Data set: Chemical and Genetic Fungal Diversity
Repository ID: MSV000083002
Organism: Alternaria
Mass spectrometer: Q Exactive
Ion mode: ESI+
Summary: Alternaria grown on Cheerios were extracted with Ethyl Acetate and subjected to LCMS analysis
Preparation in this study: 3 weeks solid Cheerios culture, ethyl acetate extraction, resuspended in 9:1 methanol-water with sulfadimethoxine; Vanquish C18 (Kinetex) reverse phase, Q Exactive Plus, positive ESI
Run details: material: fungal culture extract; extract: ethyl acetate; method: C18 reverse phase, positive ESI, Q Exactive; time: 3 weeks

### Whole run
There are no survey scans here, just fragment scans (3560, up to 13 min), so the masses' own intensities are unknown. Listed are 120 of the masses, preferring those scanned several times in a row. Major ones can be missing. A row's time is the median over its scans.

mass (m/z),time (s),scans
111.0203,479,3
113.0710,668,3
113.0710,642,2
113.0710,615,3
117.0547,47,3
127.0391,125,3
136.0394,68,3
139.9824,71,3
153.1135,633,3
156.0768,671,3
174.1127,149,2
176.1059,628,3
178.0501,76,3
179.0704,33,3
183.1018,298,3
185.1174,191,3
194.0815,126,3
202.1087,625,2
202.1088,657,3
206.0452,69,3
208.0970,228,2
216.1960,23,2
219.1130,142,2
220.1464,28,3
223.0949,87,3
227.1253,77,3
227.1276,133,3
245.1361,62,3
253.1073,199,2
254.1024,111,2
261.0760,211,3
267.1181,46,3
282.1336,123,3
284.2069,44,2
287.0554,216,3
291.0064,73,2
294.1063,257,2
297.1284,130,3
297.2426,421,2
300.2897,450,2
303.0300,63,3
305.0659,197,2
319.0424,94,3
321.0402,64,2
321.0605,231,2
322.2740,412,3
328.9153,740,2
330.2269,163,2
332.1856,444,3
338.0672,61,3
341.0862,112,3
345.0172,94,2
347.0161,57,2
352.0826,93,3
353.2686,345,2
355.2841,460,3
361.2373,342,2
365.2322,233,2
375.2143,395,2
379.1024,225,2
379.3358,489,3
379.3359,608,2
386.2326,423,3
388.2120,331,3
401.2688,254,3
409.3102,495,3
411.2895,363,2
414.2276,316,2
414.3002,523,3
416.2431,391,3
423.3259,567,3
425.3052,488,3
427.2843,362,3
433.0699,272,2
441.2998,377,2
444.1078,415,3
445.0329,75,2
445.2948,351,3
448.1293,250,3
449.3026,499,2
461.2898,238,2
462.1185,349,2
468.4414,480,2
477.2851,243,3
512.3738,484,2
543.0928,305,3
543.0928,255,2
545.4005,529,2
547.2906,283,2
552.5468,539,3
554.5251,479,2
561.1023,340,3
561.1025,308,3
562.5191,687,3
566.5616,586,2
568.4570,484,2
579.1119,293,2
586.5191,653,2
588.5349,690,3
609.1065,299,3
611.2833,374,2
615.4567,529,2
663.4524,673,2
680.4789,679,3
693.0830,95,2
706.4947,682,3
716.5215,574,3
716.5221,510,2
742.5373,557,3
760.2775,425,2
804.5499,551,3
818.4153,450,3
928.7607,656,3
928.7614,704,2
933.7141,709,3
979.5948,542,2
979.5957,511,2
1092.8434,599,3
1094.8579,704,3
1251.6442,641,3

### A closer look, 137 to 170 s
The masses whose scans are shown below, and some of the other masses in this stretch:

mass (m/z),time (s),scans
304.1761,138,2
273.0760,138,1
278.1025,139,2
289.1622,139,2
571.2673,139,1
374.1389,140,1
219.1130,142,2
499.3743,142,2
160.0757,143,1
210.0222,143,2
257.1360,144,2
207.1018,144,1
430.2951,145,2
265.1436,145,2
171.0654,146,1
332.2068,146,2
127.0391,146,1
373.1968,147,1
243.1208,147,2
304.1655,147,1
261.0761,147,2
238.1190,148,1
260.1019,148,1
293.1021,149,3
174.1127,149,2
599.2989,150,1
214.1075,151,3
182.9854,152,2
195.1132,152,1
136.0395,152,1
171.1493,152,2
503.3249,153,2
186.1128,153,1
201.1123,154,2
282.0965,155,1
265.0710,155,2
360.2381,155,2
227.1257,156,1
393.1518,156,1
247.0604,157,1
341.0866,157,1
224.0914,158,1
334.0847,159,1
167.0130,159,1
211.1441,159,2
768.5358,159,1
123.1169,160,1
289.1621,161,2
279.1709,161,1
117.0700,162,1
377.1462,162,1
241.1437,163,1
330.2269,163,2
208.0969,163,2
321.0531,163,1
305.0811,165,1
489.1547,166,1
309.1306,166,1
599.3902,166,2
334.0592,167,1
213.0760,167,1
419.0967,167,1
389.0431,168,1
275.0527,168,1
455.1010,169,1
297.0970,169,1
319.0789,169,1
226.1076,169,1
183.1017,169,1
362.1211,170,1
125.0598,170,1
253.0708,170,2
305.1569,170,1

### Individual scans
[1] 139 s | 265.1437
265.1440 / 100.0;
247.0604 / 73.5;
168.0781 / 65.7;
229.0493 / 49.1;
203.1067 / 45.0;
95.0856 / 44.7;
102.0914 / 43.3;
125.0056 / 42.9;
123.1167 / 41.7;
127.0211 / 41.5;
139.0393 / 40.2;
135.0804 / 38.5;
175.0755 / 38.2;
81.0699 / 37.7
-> Ion formula C15H21O4+; adduct and structure open. Confidence 0.97.
Peak formulas, by exact mass:
- 81.0699 C6H9+
- 95.0856 C7H11+
- 123.1167 C9H15+
- 135.0804 C9H11O+
- 139.0393 C7H7O3+
- 168.0781 C9H12O3+•
- 175.0755 C11H11O2+ loss of C4H10O2
- 203.1067 C13H15O2+ loss of C2H6O2
- 265.1440 precursor
Ranked candidates for C15H20O4 [M+H]+:
- Istanbulin A, CC1=C2CC3(C)C(C)CCC(=O)C3CC2(O)OC1=O 19%
- CC1=C2CC3(C)C(CCC(=O)C3C)CC2(O)OC1=O 7%
- not listed 74%

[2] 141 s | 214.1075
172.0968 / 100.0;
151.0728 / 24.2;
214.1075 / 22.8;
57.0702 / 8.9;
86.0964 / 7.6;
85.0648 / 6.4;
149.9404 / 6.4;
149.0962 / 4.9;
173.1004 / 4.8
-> Ion C10H16NO4+, likely [M+H]+ of C10H15NO4; structure open. Confidence 0.77.
Peak formulas, by exact mass:
- 57.0702 C4H9+
- 85.0648 C5H9O+
- 86.0964 C5H12N+
- 172.0968 C8H14NO3+ loss of C2H2O
- 214.1075 precursor

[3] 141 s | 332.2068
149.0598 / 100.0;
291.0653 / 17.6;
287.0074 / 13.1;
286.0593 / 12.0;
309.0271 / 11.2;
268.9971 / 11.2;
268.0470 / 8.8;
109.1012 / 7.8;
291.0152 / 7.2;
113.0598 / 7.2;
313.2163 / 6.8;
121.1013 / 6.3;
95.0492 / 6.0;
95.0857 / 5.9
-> Ion C16H30NO6+, likely [M+NH4]+ of C16H26O6; structure open. A better scan would help confirm this. Confidence 0.71.
Peak formulas, by exact mass:
- 95.0492 C6H7O+
- 95.0857 C7H11+
- 109.1012 C8H13+
- 113.0598 C6H9O2+
- 121.1013 C9H13+
- 149.0598 C9H9O2+

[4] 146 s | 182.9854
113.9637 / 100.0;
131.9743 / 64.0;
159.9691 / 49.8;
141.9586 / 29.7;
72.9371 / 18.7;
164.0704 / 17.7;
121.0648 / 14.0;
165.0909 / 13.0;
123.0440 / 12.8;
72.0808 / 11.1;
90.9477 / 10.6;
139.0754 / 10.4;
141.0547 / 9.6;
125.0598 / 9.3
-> Reads as iron adduct ion (FeC5H7N2O2+). A better scan would help confirm this. Confidence 0.92.

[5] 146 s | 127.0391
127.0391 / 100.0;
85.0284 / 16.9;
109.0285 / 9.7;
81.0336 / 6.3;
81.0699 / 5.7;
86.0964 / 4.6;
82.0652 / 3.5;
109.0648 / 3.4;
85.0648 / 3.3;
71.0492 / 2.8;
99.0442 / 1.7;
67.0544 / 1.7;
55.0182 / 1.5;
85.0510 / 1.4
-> Precursor loses H2O to 109.0285, CO to 99.0442, C2H2O to 85.0284, CH2O2 to 81.0336. By mass alone: 109.0285 C6H5O2+, 99.0442 C5H7O2+, 85.0284 C4H5O2+, 81.0336 C5H5O+, 71.0492 C4H7O+, 67.0544 C5H7+, 55.0182 C3H3O+.

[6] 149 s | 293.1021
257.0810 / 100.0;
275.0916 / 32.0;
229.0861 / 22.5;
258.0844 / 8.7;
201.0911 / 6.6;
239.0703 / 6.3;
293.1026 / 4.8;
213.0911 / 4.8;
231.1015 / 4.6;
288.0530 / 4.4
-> Neutral formula C15H16O6 ([M+H]+); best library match Altenuene, SMILES COc1cc(O)c2c(c1)C1=CC(O)C(O)CC1(C)OC2=O. (Organoheterocyclic compounds / Benzopyrans).
Peak formulas, by exact mass:
- 201.0911 C13H13O2+ loss of C2H4O4
- 213.0911 C14H13O2+ loss of CH4O4
- 229.0861 C14H13O3+ loss of CH2O2 + H2O
- 231.1015 C14H15O3+ loss of CH2O3
- 239.0703 C15H11O3+ loss of 3 H2O
- 257.0810 C15H13O4+ loss of 2 H2O
- 275.0916 C15H15O5+ loss of H2O
- 293.1026 precursor

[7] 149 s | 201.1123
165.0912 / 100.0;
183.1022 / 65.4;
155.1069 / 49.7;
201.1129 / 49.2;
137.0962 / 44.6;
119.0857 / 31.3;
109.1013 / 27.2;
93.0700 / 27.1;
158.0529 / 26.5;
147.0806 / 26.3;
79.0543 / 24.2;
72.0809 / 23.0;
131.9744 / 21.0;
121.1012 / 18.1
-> Ion formula C10H17O4+; adduct and structure open. Confidence 1.00.
Peak formulas, by exact mass:
- 79.0543 C6H7+
- 93.0700 C7H9+
- 109.1013 C8H13+ loss of C2H4O4
- 119.0857 C9H11+
- 121.1012 C9H13+ loss of CH4O4
- 137.0962 C9H13O+ loss of CH2O2 + H2O
- 147.0806 C10H11O+ loss of 3 H2O
- 155.1069 C9H15O2+ loss of CH2O2
- 165.0912 C10H13O2+ loss of 2 H2O
- 183.1022 C10H15O3+ loss of H2O
- 201.1129 precursor

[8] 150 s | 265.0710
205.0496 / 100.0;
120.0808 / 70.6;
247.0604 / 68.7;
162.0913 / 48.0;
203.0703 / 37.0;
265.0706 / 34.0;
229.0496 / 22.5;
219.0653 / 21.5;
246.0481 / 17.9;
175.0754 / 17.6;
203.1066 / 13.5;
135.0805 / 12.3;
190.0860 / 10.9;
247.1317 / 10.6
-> Precursor loses H2O to 247.0604, 2 H2O to 229.0496, CH2O2 to 219.0653, C2H4O2 to 205.0496. By mass alone: 135.0805 C9H11O+.

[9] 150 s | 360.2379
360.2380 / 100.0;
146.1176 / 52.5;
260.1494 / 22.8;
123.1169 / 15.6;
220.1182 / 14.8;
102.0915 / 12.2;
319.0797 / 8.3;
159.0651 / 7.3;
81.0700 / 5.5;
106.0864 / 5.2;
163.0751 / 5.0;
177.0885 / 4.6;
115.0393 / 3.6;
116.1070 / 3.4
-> Ion C18H34NO6+, likely [M+H]+ of C18H33NO6; structure open. Confidence 0.96.
Peak formulas, by exact mass:
- 81.0700 C6H9+
- 102.0915 C5H12NO+
- 106.0864 C4H12NO2+
- 115.0393 C5H7O3+
- 116.1070 C6H14NO+
- 123.1169 C9H15+
- 146.1176 C7H16NO2+
- 159.0651 C7H11O4+
- 163.0751 C10H11O2+
- 220.1182 C9H18NO5+
- 260.1494 C12H22NO5+
- 360.2380 precursor
Ranked candidates for C18H33NO6 [M+H]+:
- COC(=O)CCC(=O)OCCOCCN1C(C)(C)CC(O)CC1(C)C (in silico) 13%
- COC(=O)CCC(=O)OC1CC(C)(C)N(OCC(C)(C)O)C(C)(C)C1 7%
- not listed 80%

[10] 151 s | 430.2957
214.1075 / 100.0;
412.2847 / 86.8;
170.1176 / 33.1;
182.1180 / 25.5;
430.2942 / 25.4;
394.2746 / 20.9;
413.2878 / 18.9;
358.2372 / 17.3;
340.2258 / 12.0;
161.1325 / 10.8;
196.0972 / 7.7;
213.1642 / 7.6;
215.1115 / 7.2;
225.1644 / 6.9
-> [M+H]+ of C26H39NO4; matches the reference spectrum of CCC(C)c1c(O)c(C(=O)C2C3C(C)CC(C)CC3C=CC2C2(C)OC2C)c(O)n1C.
Peak formulas, by exact mass:
- 161.1325 C12H17+
- 170.1176 C9H16NO2+ from *c1c(O)c(C(C)CC)n(C)c1O
- 182.1180 C10H16NO2+
- 196.0972 C10H14NO3+ from *C(=O)c1c(O)c(C(C)CC)n(C)c1O
- 213.1642 C16H21+
- 214.1075 C10H16NO4+
- 225.1644 C17H21+
- 358.2372 C22H32NO3+ from *C1C=CC2CC(C)CC(C)C2C1C(=O)c1c(O)c(C(C)CC)n(C)c1O
- 394.2746 C26H36NO2+ loss of 2 H2O
- 412.2847 C26H38NO3+ loss of H2O
- 430.2942 precursor

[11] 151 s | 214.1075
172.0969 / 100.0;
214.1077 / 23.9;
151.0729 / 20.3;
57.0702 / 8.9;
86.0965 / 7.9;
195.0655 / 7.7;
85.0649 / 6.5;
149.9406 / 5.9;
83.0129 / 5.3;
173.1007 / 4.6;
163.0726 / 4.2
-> Ion C10H16NO4+, likely [M+H]+ of C10H15NO4; structure open. Confidence 0.76.
Peak formulas, by exact mass:
- 57.0702 C4H9+
- 83.0129 C4H3O2+
- 85.0649 C5H9O+
- 86.0965 C5H12N+
- 172.0969 C8H14NO3+ loss of C2H2O
- 214.1077 precursor

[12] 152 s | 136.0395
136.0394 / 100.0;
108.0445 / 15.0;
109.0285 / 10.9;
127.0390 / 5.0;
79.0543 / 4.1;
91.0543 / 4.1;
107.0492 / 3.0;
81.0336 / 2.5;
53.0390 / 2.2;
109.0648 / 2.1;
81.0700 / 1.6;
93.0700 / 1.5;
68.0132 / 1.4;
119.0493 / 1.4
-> Ion formula C7H6NO2+; adduct and structure open. Confidence 0.98.
Peak formulas, by exact mass:
- 53.0390 C4H5+ loss of C3HNO2
- 68.0132 C3H2NO+ loss of C4H4O
- 81.0336 C5H5O+ loss of C2HNO
- 108.0445 C6H6NO+ loss of CO
- 109.0285 C6H5O2+ loss of HCN
- 136.0394 precursor

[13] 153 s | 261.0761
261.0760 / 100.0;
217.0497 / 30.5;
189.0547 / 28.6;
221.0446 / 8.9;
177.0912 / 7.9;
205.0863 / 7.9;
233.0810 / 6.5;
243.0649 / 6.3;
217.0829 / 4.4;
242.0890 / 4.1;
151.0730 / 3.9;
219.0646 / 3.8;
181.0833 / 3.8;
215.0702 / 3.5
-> Ion formula C14H13O5+; adduct and structure open. Confidence 1.00.
Peak formulas, by exact mass:
- 177.0912 C11H13O2+ loss of C3O3
- 189.0547 C11H9O3+ loss of C3H4O2
- 205.0863 C12H13O3+ loss of C2O2
- 215.0702 C13H11O3+ loss of CH2O2
- 217.0497 C12H9O4+ loss of C2H4O
- 219.0646 C12H11O4+ loss of C2H2O
- 221.0446 C11H9O5+ loss of C3H4
- 233.0810 C13H13O4+ loss of CO
- 243.0649 C14H11O4+ loss of H2O
- 261.0760 precursor

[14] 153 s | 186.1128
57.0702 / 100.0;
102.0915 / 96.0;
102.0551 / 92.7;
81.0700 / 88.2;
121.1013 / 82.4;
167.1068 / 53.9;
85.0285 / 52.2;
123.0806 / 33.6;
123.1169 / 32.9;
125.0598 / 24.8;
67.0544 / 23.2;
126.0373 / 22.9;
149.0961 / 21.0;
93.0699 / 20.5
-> Ion C9H16NO3+, likely [M+H]+ of C9H15NO3; structure open. Confidence 0.81.
Peak formulas, by exact mass:
- 57.0702 C4H9+
- 67.0544 C5H7+
- 81.0700 C6H9+
- 85.0285 C4H5O2+
- 93.0699 C7H9+ loss of C2H7NO3
- 102.0551 C4H8NO2+ loss of C5H8O
- 102.0915 C5H12NO+ loss of C4H4O2
- 123.0806 C8H11O+ loss of CH5NO2
- 125.0598 C7H9O2+ loss of C2H7NO
Ranked candidates for C9H15NO3 [M+H]+:
- CC(=O)CC(=O)NC(=O)CC(C)C (in silico) 7%
- 2-methyl-N-(3-oxobutanoyl)butanamide, CCC(C)C(=O)NC(=O)CC(C)=O 6%
- N-(3-oxobutanoyl)pentanamide, CCCCC(=O)NC(=O)CC(C)=O 4%
- not listed 83%

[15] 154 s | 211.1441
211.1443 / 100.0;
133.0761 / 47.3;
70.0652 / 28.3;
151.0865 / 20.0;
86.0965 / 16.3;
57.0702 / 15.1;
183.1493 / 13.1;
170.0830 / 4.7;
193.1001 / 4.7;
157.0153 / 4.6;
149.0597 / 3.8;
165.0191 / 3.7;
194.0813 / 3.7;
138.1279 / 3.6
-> [M+H]+ of C11H18N2O2; a weak lead is Cyclo(proline-leucine), CC(C)CC1NC(=O)C2CCCN2C1=O or something close to it. Confidence 0.52.
Peak formulas, by exact mass:
- 57.0702 C4H9+
- 70.0652 C4H8N+
- 86.0965 C5H12N+
- 133.0761 C8H9N2+
- 138.1279 C9H16N+ loss of C2H3NO2
- 151.0865 C8H11N2O+ loss of C3H8O
- 183.1493 C10H19N2O+ loss of CO
- 211.1443 precursor
Ranked candidates for C11H18N2O2 [M+H]+:
- Cyclo(proline-leucine), CC(C)CC1NC(=O)C2CCCN2C1=O 37%
- not listed 63%

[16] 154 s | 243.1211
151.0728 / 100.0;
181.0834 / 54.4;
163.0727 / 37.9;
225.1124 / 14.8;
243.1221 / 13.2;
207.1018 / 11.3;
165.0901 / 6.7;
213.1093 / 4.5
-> Ion formula probably C10H20NaO5+. This ion alone may not settle the call. Confidence 0.73.
Peak formulas, by exact mass:
- 151.0728 C7H12NaO2+ loss of C3H8O3
- 165.0901 C10H13O2+
- 181.0834 C8H14NaO3+ loss of C2H6O2
- 213.1093 C9H18NaO4+ loss of CH2O
- 243.1221 precursor

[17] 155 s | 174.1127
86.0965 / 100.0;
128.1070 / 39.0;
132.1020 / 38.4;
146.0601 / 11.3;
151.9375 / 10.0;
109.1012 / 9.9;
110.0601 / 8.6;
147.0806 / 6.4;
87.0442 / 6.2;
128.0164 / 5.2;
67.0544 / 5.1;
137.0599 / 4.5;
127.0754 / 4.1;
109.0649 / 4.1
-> [M+H]+ of C8H15NO3; a weak lead is N-acetyl-l-leucine, CC(=O)NC(CC(C)C)C(=O)O or something close to it. Confidence 0.61. Likely class: Carboxylic acids and derivatives.
Peak formulas, by exact mass:
- 67.0544 C5H7+
- 86.0965 C5H12N+ loss of C3H4O3
- 87.0442 C4H7O2+ loss of C4H9NO
- 109.0649 C7H9O+
- 110.0601 C6H8NO+
- 127.0754 C7H11O2+ loss of CH5NO
- 128.1070 C7H14NO+ loss of CH2O2
- 132.1020 C6H14NO2+ loss of C2H2O

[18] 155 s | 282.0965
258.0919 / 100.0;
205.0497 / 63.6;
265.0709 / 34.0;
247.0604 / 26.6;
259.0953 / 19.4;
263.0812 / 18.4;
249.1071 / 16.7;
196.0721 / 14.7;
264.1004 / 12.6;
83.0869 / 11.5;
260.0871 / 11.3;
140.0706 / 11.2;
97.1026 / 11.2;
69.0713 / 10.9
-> Ion formula probably C13H16NO6+. A better scan would help confirm this.

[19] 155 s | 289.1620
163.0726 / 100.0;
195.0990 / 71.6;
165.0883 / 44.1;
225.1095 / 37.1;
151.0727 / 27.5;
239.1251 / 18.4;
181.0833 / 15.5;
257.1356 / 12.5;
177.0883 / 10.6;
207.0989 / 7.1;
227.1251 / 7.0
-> Ion formula probably C10H21N6O4+. Confidence 0.81. Likely class: Organooxygen compounds.
Peak formulas, by exact mass:
- 177.0883 C7H9N6+
- 195.0990 C7H11N6O+
- 207.0989 C8H11N6O+
- 225.1095 C8H13N6O2+
- 227.1251 C8H15N6O2+ loss of C2H6O2
- 239.1251 C9H15N6O2+
- 257.1356 C9H17N6O3+ loss of CH4O

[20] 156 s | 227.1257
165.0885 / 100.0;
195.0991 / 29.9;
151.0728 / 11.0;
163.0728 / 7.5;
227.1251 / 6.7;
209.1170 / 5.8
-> Candidate ion formulas, none certain: C10H20NaO4+, score 0.11. Precursor loses CH4O to 195.0991.

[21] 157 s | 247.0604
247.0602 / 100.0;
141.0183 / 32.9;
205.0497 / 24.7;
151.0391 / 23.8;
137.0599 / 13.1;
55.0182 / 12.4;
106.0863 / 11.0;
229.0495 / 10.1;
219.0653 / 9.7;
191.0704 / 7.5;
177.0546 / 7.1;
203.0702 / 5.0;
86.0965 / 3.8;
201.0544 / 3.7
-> Precursor loses H2O to 229.0495, CO to 219.0653, C2H2O to 205.0497, CO2 to 203.0702. By mass alone: 141.0183 C6H5O4+, 137.0599 C8H9O2+, 106.0863 C4H12NO2+, 86.0965 C5H12N+, 55.0182 C3H3O+.

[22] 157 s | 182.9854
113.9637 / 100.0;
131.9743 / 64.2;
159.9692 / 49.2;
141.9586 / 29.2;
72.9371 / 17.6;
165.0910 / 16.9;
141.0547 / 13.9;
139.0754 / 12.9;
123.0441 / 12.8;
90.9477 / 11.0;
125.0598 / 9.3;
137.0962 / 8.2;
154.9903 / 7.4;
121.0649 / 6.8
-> Reads as iron adduct ion (FeC5H7N2O2+). A better scan would help confirm this. Confidence 0.92.

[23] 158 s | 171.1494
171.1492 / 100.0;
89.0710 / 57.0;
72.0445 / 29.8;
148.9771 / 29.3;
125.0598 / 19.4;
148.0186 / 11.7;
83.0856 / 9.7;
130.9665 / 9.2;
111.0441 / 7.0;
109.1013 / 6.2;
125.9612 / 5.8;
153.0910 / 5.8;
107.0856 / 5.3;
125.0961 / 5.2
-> Ion C9H19N2O+, likely [M+H]+ of C9H18N2O; structure open. Confidence 0.82.
Peak formulas, by exact mass:
- 72.0445 C3H6NO+ loss of C6H13N
- 83.0856 C6H11+ loss of C3H8N2O
- 89.0710 C3H9N2O+ loss of C6H10
- 107.0856 C8H11+
- 109.1013 C8H13+ loss of CH6N2O
- 125.0961 C8H13O+ loss of CH6N2
- 171.1492 precursor

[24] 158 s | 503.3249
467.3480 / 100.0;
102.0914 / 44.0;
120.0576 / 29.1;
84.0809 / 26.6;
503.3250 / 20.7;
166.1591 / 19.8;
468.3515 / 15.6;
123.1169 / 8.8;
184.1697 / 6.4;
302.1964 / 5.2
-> Precursor loses HCl to 467.3480. By mass alone: 166.1591 C11H20N+, 123.1169 C9H15+, 102.0914 C5H12NO+, 84.0809 C5H10N+. Possible markers: 84.0809 (lysine or pipecolate immonium).

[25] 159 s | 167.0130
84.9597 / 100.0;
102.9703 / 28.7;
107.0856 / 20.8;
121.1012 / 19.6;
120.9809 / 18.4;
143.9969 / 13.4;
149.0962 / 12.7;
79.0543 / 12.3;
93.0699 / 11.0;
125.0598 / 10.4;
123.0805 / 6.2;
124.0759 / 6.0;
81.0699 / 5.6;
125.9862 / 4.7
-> Reads as calcium adduct ion (CaC5H7N2O2+). A better scan would help confirm this. Confidence 0.86.

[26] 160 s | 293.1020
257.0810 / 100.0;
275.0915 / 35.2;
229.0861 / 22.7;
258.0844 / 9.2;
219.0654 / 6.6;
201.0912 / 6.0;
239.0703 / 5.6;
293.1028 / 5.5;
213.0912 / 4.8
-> Level 3: C15H16O6 | [M+H]+ | Altenuene or isomer | COc1cc(O)c2c(c1)C1=CC(O)C(O)CC1(C)OC2=O. Compound class: Benzopyrans.
Peak formulas, by exact mass:
- 213.0912 C14H13O2+ loss of CH4O4
- 229.0861 C14H13O3+ loss of CH2O2 + H2O
- 239.0703 C15H11O3+ loss of 3 H2O
- 257.0810 C15H13O4+ loss of 2 H2O
- 275.0915 C15H15O5+ loss of H2O
- 293.1028 precursor

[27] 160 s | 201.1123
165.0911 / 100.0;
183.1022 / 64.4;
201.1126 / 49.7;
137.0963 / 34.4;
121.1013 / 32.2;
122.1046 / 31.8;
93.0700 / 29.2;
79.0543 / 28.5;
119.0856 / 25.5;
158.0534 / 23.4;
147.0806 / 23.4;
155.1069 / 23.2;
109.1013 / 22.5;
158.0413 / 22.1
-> Ion formula C10H17O4+; adduct and structure open. Confidence 1.00.
Peak formulas, by exact mass:
- 79.0543 C6H7+
- 93.0700 C7H9+
- 109.1013 C8H13+ loss of C2H4O4
- 119.0856 C9H11+
- 121.1013 C9H13+ loss of CH4O4
- 137.0963 C9H13O+ loss of CH2O2 + H2O
- 147.0806 C10H11O+ loss of 3 H2O
- 155.1069 C9H15O2+ loss of CH2O2
- 165.0911 C10H13O2+ loss of 2 H2O
- 183.1022 C10H15O3+ loss of H2O
- 201.1126 precursor

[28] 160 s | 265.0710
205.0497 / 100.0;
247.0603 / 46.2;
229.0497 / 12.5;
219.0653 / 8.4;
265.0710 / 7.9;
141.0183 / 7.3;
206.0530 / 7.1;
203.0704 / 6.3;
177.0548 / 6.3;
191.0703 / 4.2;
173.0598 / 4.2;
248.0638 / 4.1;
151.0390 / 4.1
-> Ion C13H13O6+, likely [M+H]+ of C13H12O6; structure open. A better scan would help confirm this. Confidence 0.78.
Peak formulas, by exact mass:
- 141.0183 C6H5O4+
- 151.0390 C8H7O3+
- 173.0598 C11H9O2+ loss of C2H4O4
- 177.0548 C10H9O3+ loss of C3H4O3
- 191.0703 C11H11O3+ loss of C2H2O3
- 203.0704 C12H11O3+ loss of CH2O3
- 205.0497 C11H9O4+ loss of C2H4O2
- 219.0653 C12H11O4+ loss of CH2O2
- 229.0497 C13H9O4+ loss of 2 H2O
- 247.0603 C13H11O5+ loss of H2O
- 265.0710 precursor

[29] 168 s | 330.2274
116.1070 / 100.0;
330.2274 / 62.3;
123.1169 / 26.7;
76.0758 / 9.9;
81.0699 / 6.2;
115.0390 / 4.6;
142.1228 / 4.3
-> Ion C17H32NO5+, likely [M+H]+ of C17H31NO5; structure open. Confidence 0.96. Likely class: Fatty Acyls.
Peak formulas, by exact mass:
- 76.0758 C3H10NO+
- 81.0699 C6H9+
- 115.0390 C5H7O3+
- 116.1070 C6H14NO+
- 123.1169 C9H15+
- 142.1228 C8H16NO+
- 330.2274 precursor
Ranked candidates for C17H31NO5 [M+H]+:
- COCCN1C(C)(C)CC(OC(=O)CCCC(=O)O)CC1(C)C (in silico) 9%
- COCCN1C(C)(C)CC(OC(=O)CCC(=O)OC)CC1(C)C (in silico) 6%
- not listed 85%

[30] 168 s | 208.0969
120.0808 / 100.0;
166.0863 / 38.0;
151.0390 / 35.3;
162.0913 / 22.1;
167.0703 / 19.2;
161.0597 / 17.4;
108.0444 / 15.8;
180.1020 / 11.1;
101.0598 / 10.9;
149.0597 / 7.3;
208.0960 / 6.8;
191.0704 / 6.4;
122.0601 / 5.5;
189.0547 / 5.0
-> Ion formula C11H14NO3+; adduct and structure open. Confidence 1.00. Likely class: Carboxylic acids and derivatives.
Peak formulas, by exact mass:
- 101.0598 C5H9O2+
- 108.0444 C6H6NO+
- 120.0808 C8H10N+ loss of C3H4O3
- 122.0601 C7H8NO+ loss of C4H6O2
- 149.0597 C9H9O2+ loss of C2H5NO
- 151.0390 C8H7O3+ loss of C3H7N
- 161.0597 C10H9O2+ loss of CH5NO
- 162.0913 C10H12NO+ loss of CH2O2
- 166.0863 C9H12NO2+ loss of C2H2O
- 167.0703 C9H11O3+ loss of C2H3N
- 180.1020 C10H14NO2+ loss of CO
- 191.0704 C11H11O3+ loss of NH3
- 208.0960 precursor

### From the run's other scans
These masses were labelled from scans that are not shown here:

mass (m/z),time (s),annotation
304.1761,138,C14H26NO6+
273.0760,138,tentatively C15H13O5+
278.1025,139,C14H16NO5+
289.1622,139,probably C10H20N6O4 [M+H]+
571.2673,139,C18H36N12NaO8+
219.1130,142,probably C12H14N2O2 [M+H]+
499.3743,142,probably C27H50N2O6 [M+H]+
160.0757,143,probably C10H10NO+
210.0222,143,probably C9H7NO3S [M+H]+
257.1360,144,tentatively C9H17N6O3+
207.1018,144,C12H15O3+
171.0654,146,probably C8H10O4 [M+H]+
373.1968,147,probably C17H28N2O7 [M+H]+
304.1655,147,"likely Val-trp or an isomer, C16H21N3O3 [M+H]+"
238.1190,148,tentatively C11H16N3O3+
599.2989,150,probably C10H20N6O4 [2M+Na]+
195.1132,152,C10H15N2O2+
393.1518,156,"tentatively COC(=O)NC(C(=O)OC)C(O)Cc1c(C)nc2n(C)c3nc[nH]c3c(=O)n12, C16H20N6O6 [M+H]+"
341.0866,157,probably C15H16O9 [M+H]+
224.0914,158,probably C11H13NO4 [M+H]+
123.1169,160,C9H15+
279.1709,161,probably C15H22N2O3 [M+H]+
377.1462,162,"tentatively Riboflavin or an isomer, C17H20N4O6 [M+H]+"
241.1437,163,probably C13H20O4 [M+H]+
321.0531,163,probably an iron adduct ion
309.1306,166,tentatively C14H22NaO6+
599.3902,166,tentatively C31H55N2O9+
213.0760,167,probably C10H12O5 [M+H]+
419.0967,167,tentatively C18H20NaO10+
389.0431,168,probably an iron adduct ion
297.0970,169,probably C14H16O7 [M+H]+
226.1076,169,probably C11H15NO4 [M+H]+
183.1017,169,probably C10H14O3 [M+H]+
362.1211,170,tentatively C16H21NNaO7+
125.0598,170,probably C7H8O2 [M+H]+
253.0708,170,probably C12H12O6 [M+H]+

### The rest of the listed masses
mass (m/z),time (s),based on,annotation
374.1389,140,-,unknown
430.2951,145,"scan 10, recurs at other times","putatively CCC(C)c1c(O)c(C(=O)C2C3C(C)CC(C)CC3C=CC2C2(C)OC2C)c(O)n1C, C26H39NO4 [M+H]+ (perhaps background, or a peak's tail)"
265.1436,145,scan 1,C15H21O4+
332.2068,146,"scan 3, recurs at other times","probably C16H26O6 [M+NH4]+ (perhaps background, or a peak's tail)"
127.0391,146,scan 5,unknown
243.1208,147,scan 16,tentatively C10H20NaO5+
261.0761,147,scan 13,C14H13O5+
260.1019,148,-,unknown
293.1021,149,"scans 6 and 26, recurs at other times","putatively Altenuene, C15H16O6 [M+H]+ (perhaps background, or a peak's tail)"
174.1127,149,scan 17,"tentatively N-acetyl-l-leucine or an isomer, C8H15NO3 [M+H]+"
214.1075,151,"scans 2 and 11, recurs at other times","probably C10H15NO4 [M+H]+ (perhaps background, or a peak's tail)"
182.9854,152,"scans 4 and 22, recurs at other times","probably an iron adduct ion (perhaps background, or a peak's tail)"
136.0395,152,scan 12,C7H6NO2+
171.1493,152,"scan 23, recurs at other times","probably C9H18N2O [M+H]+ (perhaps background, or a peak's tail)"
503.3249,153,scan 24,unknown
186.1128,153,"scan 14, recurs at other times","probably C9H15NO3 [M+H]+ (perhaps background, or a peak's tail)"
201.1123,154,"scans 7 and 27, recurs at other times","C10H17O4+ (perhaps background, or a peak's tail)"
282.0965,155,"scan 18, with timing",probably [M+NH4]+ of the molecule that gives 265.0710 (C13H12O6)
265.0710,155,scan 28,probably C13H12O6 [M+H]+
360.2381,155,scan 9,probably C18H33NO6 [M+H]+
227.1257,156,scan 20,unknown
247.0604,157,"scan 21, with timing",probably [M+H-H2O]+ of the molecule that gives 265.0710 (C13H12O6)
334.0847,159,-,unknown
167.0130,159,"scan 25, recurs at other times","probably a calcium adduct ion (perhaps background, or a peak's tail)"
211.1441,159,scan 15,"tentatively Cyclo(proline-leucine) or an isomer, C11H18N2O2 [M+H]+"
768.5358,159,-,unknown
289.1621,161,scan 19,tentatively C10H21N6O4+
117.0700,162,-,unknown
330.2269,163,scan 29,probably C17H31NO5 [M+H]+
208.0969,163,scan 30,C11H14NO3+
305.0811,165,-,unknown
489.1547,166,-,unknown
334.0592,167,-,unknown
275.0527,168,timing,probably [M+Na]+ of the molecule that gives 253.0708 (C12H12O6)
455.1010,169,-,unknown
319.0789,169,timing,probably [M+Na]+ of the molecule that gives 297.0970 (C14H16O7)
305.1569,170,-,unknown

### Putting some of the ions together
- At 155 s, 3 masses probably come from one molecule, C13H12O6: 265.0710 [M+H]+, 282.0965 [M+NH4]+ and 247.0604 [M+H-H2O]+.
- At 169 s, 2 masses probably come from one molecule, C14H16O7: 297.0970 [M+H]+ and 319.0789 [M+Na]+.
- At 170 s, 2 masses probably come from one molecule, C12H12O6: 253.0708 [M+H]+ and 275.0527 [M+Na]+.